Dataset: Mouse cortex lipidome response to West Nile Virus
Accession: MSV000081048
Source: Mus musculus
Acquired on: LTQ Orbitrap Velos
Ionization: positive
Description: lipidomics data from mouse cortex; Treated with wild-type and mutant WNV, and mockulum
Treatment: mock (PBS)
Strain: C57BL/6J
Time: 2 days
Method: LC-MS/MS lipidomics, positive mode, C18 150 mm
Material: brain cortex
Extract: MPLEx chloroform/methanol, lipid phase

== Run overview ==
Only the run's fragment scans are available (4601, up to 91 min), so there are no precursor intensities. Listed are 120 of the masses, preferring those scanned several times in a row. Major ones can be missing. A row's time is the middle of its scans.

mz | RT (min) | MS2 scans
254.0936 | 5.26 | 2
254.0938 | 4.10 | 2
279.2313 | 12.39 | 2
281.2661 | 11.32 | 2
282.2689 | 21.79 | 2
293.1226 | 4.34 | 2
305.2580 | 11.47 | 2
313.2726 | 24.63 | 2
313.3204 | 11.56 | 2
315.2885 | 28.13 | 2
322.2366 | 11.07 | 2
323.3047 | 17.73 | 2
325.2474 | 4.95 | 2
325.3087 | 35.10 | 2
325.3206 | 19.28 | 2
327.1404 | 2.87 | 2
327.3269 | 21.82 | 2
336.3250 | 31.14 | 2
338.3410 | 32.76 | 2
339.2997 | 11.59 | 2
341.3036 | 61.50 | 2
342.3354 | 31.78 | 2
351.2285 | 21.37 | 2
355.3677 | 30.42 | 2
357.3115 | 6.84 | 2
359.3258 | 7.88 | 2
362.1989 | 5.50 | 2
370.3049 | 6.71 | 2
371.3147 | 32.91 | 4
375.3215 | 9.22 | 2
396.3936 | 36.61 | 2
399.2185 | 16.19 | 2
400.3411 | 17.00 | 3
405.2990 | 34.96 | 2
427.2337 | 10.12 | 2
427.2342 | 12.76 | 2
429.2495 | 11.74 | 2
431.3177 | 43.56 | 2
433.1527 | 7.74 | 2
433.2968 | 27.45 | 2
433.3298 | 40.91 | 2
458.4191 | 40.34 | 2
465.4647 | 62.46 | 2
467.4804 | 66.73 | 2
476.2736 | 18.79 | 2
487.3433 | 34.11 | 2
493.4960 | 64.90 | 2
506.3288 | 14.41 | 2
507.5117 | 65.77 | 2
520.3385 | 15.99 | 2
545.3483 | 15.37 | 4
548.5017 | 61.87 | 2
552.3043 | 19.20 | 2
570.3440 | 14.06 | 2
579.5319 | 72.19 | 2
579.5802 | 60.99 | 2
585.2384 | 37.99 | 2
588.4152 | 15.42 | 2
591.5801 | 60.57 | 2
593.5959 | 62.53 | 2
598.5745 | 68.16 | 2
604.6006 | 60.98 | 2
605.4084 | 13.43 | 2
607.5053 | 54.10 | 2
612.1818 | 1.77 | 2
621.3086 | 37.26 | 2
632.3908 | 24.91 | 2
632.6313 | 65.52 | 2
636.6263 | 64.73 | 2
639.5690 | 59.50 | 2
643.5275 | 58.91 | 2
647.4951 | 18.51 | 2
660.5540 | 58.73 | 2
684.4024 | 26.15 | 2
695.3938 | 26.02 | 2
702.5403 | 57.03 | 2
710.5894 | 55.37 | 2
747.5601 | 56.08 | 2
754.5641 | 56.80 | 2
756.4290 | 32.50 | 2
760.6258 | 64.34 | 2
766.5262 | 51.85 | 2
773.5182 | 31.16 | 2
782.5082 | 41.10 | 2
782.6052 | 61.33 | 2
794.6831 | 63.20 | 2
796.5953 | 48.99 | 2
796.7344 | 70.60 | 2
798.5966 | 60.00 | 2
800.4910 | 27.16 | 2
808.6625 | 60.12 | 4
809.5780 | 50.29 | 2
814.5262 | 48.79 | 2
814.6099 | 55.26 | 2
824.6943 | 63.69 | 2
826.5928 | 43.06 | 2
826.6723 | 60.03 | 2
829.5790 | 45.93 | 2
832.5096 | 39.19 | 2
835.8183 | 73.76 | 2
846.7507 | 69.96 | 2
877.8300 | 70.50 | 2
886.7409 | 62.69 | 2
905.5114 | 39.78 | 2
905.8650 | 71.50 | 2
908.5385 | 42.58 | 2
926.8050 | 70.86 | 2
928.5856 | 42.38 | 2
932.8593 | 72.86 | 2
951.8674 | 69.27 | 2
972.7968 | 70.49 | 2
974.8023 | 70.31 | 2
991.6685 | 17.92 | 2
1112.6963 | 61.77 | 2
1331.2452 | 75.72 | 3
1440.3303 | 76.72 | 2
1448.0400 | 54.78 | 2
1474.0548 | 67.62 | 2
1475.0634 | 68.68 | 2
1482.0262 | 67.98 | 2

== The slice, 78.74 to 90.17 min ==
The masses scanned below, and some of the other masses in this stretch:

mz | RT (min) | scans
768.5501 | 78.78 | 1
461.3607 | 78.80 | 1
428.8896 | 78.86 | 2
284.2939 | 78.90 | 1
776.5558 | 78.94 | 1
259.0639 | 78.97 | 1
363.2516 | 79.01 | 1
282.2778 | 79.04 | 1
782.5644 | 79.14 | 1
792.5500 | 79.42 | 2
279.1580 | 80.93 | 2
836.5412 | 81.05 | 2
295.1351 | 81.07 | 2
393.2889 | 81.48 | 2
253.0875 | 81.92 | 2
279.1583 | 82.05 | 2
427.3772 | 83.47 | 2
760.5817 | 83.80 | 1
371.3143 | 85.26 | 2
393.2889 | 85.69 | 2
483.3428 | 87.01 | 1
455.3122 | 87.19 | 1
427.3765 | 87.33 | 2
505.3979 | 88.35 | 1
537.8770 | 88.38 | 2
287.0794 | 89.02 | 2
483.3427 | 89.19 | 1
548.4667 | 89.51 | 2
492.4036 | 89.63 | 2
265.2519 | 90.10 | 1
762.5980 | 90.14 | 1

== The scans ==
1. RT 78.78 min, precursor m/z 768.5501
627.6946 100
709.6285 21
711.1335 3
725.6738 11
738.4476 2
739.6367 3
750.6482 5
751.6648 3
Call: Best ion formula, uncertain: C43H79NO8P+. Some main peaks are unassigned, so the spectrum may be mixed.

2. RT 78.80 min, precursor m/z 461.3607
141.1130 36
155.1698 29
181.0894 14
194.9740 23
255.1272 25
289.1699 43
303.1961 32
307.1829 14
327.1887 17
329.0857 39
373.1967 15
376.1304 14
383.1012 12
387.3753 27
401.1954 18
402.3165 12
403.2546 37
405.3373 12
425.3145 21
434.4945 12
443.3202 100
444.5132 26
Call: Best ion formula, uncertain: C29H49O4+. Some main peaks are unassigned, so the spectrum may be mixed.

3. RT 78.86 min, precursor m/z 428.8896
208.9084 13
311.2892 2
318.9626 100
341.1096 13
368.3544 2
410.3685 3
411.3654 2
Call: Ion formula C9H16Cl6O4P+; adduct and structure open. This scan alone may not settle the call. Some main peaks are unassigned, so the spectrum may be mixed.

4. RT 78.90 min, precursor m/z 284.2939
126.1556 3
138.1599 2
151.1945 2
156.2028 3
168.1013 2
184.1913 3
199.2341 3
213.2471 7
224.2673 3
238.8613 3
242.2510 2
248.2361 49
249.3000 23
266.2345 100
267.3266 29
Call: Best ion formula, uncertain: C18H38NO+.

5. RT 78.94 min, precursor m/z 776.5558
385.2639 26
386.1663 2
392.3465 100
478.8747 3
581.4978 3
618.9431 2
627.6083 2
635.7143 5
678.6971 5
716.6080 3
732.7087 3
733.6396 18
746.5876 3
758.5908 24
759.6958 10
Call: Best ion formula, uncertain: C45H79NO7P+.

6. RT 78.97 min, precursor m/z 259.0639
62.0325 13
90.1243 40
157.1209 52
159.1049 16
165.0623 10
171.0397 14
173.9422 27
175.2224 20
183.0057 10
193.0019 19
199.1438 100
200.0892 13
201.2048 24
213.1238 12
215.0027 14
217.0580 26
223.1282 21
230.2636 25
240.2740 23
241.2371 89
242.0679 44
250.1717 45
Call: Unknown.

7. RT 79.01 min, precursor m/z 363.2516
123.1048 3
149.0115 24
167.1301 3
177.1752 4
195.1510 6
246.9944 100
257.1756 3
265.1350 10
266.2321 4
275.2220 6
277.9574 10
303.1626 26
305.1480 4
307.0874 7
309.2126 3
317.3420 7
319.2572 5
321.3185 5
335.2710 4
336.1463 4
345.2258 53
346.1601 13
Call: Best ion formula, uncertain: C22H35O4+. This scan alone may not settle the call. Some main peaks are unassigned, so the spectrum may be mixed.

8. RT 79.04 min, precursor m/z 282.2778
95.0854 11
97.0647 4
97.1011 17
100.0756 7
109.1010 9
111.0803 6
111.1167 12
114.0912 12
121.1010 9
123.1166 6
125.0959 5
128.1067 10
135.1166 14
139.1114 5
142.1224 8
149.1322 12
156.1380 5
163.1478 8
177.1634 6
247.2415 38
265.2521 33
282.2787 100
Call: A weak lead: FA 18:1 amide, C18H35NO, [M+H]+. (p = 0.50).
Annotated peaks: 282.2787 C18H36NO+ (precursor); 265.2521 C18H33O+ (loss of NH3); 247.2415 C18H31+ (loss of H2O + NH3); 156.1380 C9H18NO+; 149.1322 C11H17+; 142.1224 C8H16NO+; 139.1114 C9H15O+; 135.1166 C10H15+; 128.1067 C7H14NO+; 125.0959 C8H13O+; 123.1166 C9H15+; 121.1010 C9H13+; 114.0912 C6H12NO+; 111.1167 C8H15+; 111.0803 C7H11O+; 109.1010 C8H13+; 100.0756 C5H10NO+; 97.1011 C7H13+; 97.0647 C6H9O+; 95.0854 C7H11+

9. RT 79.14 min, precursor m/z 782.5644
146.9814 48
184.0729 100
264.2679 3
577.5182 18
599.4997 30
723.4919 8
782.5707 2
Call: Ion formula C42H82NNaO8P+; adduct and structure open. (p = 0.97). Likely class: Glycerophospholipids.
Annotated peaks: 782.5707 C42H82NNaO8P+ (precursor); 723.4919 C39H73NaO8P+ (loss of C3H9N); 599.4997 C37H68NaO4+; 146.9814 C2H5NaO4P+

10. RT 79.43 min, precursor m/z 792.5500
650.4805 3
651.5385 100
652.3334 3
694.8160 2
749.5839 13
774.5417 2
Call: Fragments are those of a phosphatidylethanolamine. Mass fits PE 40:6, C45H78NO8P, as [M+H]+.

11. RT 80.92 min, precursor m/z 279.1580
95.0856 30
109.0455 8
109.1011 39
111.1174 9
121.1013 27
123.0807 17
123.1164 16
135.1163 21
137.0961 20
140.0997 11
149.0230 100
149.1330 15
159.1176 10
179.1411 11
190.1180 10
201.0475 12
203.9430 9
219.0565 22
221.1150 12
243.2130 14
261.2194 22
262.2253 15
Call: Likely formula C16H22O4 ([M+H]+, ion C16H23O4+). (p = 0.95). Likely class: Benzene and substituted derivatives.
Annotated peaks: 159.1176 C12H15+; 149.1330 C11H17+; 149.0230 C8H5O3+; 137.0961 C9H13O+; 135.1163 C10H15+; 123.1164 C9H15+; 123.0807 C8H11O+; 121.1013 C9H13+; 111.1174 C8H15+; 109.1011 C8H13+; 95.0856 C7H11+

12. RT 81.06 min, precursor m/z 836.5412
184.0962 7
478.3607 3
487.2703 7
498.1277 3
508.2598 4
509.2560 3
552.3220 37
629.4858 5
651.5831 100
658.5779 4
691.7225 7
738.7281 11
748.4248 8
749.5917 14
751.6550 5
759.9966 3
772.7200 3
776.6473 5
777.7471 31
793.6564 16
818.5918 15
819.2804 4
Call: Best ion formula, uncertain: C46H79NO10P+. (p = 0.56).
Annotated peaks: 552.3220 C30H49O7P+•; 487.2703 C28H39O7+; 184.0962 C9H14NO3+

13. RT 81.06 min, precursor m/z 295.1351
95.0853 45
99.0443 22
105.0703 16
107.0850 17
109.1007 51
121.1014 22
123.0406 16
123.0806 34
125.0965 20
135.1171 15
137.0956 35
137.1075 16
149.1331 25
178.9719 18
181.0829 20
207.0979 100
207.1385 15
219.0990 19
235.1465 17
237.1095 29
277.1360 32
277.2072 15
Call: Small ions: 135.1171 C10H15+, 125.0965 C8H13O+, 123.0806 C8H11O+, 121.1014 C9H13+, 109.1007 C8H13+, 107.0850 C8H11+, 105.0703 C8H9+, 99.0443 C5H7O2+, 95.0853 C7H11+.

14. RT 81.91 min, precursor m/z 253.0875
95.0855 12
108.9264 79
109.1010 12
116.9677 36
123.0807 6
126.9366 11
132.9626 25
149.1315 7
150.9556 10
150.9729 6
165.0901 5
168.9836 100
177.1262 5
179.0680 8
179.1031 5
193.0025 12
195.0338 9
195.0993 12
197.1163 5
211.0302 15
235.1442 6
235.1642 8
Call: Small ions: 109.1010 C8H13+, 95.0855 C7H11+.

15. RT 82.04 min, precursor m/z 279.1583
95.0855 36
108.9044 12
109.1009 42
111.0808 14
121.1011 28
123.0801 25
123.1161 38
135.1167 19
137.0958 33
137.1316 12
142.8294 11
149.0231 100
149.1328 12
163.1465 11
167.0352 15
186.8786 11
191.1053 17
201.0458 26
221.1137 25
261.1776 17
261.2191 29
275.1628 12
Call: Likely formula C16H22O4 ([M+H]+, ion C16H23O4+). (p = 0.93). Likely class: Benzene and substituted derivatives.
Annotated peaks: 149.1328 C11H17+; 149.0231 C8H5O3+; 137.1316 C10H17+; 137.0958 C9H13O+; 135.1167 C10H15+; 123.1161 C9H15+; 123.0801 C8H11O+; 121.1011 C9H13+; 111.0808 C7H11O+; 109.1009 C8H13+; 95.0855 C7H11+

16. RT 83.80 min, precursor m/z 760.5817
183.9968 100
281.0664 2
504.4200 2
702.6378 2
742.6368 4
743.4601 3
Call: Best ion formula, uncertain: C42H83NO8P+. This ion alone may not settle the call. Some main peaks are unassigned, so the spectrum may be mixed.

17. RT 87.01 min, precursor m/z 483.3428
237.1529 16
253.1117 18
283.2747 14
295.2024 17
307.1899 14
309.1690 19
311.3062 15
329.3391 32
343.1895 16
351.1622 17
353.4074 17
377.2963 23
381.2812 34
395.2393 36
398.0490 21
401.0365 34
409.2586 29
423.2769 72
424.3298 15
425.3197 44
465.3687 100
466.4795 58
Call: Best ion formula, uncertain: C29H48NaO4+. This ion alone may not settle the call.

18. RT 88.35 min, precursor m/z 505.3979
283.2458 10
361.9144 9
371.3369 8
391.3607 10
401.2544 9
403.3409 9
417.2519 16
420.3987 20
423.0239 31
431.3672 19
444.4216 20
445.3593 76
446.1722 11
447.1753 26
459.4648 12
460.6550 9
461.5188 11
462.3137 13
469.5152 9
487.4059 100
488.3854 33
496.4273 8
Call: Best ion formula, uncertain: C30H53N2O4+. This scan alone may not settle the call.

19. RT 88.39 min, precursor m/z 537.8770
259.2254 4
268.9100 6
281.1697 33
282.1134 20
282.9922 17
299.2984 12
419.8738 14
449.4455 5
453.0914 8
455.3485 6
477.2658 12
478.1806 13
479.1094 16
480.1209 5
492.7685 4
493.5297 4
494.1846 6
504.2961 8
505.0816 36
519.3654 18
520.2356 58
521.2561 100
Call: Likely inorganic or metal-containing ion. This scan alone may not settle the call. (p = 0.78)

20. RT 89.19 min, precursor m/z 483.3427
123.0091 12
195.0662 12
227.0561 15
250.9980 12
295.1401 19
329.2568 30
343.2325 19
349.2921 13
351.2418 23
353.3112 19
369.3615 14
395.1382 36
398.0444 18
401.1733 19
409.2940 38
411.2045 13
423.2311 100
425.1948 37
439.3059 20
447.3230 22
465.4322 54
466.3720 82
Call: Ion formula C29H48NaO4+; adduct and structure open. This scan alone may not settle the call.

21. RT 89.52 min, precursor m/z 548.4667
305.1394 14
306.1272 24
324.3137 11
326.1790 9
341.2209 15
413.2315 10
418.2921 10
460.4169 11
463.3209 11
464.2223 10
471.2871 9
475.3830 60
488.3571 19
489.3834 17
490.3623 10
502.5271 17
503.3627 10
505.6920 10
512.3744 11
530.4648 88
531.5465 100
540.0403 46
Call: Best ion formula, uncertain: C34H62NO4+. This scan alone may not settle the call. Some main peaks are unassigned, so the spectrum may be mixed.

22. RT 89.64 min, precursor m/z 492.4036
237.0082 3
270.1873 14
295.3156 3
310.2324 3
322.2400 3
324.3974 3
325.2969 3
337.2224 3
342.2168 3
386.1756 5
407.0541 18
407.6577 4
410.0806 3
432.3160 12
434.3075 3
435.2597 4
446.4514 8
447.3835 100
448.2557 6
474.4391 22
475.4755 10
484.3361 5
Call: Best ion formula, uncertain: C30H54NO4+. (p = 0.61).
Annotated peaks: 447.3835 C29H51O3+ (loss of CH3NO)

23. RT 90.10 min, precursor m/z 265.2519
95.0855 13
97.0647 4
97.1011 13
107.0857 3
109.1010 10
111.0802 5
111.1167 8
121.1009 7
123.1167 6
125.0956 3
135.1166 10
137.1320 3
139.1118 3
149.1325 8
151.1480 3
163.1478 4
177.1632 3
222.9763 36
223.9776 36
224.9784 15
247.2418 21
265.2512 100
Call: Ion formula C18H33O+; adduct and structure open. (p = 1.00).
Annotated peaks: 265.2512 C18H33O+ (precursor); 247.2418 C18H31+ (loss of H2O); 177.1632 C13H21+ (loss of C5H12O); 163.1478 C12H19+; 151.1480 C11H19+; 149.1325 C11H17+; 139.1118 C9H15O+; 137.1320 C10H17+; 135.1166 C10H15+; 125.0956 C8H13O+; 123.1167 C9H15+; 121.1009 C9H13+; 111.1167 C8H15+; 111.0802 C7H11O+; 109.1010 C8H13+; 107.0857 C8H11+; 97.1011 C7H13+; 97.0647 C6H9O+; 95.0855 C7H11+

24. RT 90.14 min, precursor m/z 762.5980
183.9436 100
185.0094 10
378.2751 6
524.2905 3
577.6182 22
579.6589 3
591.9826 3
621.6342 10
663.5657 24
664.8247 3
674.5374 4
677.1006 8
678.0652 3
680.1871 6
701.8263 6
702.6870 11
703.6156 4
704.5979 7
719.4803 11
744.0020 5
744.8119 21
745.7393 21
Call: Likely formula C42H85NO8P ([M]+, ion C42H85NO8P+). Some main peaks are unassigned, so the spectrum may be mixed.

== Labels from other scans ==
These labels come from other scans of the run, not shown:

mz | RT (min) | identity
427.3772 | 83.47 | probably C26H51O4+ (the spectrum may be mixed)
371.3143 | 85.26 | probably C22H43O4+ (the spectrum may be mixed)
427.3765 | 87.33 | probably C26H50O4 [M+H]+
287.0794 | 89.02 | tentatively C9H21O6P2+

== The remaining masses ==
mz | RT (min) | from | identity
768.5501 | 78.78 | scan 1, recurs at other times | tentatively C43H79NO8P+ (the spectrum may be mixed) (perhaps background, or a peak's tail)
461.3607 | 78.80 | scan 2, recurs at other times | tentatively C29H49O4+ (the spectrum may be mixed) (perhaps background, or a peak's tail)
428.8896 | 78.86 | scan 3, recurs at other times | probably C9H16Cl6O4P+ (the spectrum may be mixed) (perhaps background, or a peak's tail)
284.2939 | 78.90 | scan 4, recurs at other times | tentatively C18H38NO+ (perhaps background, or a peak's tail)
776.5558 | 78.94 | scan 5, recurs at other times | tentatively C45H79NO7P+ (perhaps background, or a peak's tail)
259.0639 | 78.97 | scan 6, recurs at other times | unlabelled (perhaps background, or a peak's tail)
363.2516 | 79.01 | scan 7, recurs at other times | tentatively C22H35O4+ (the spectrum may be mixed) (perhaps background, or a peak's tail)
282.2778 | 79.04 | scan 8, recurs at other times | tentatively FA 18:1 amide, C18H35NO [M+H]+, usually a lab contaminant (perhaps background, or a peak's tail)
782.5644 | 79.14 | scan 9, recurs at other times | C42H82NNaO8P+ (perhaps background, or a peak's tail)
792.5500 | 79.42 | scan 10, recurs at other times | PE 40:6, C45H78NO8P [M+H]+ (perhaps background, or a peak's tail)
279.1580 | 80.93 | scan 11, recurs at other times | probably C16H22O4 [M+H]+ (perhaps background, or a peak's tail)
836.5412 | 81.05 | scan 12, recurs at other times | tentatively C46H79NO10P+ (perhaps background, or a peak's tail)
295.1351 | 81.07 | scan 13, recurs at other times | unlabelled (perhaps background, or a peak's tail)
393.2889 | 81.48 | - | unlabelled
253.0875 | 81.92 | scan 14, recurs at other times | unlabelled (perhaps background, or a peak's tail)
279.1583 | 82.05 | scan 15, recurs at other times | probably C16H22O4 [M+H]+ (perhaps background, or a peak's tail)
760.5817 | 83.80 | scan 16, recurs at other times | tentatively C42H83NO8P+ (the spectrum may be mixed) (perhaps background, or a peak's tail)
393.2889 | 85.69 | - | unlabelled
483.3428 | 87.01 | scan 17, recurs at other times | tentatively C29H48NaO4+ (perhaps background, or a peak's tail)
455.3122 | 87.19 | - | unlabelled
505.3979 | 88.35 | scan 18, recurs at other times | tentatively C30H53N2O4+ (perhaps background, or a peak's tail)
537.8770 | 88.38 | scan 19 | probably an inorganic or metal-containing ion
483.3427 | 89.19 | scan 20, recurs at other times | probably C29H48NaO4+ (perhaps background, or a peak's tail)
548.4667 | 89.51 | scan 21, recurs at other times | tentatively C34H62NO4+ (the spectrum may be mixed) (perhaps background, or a peak's tail)
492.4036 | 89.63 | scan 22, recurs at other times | tentatively C30H54NO4+ (perhaps background, or a peak's tail)
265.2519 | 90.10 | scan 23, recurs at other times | C18H33O+ (perhaps background, or a peak's tail)
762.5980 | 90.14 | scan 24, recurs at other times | probably C42H85NO8P [M]+ (the spectrum may be mixed) (perhaps background, or a peak's tail)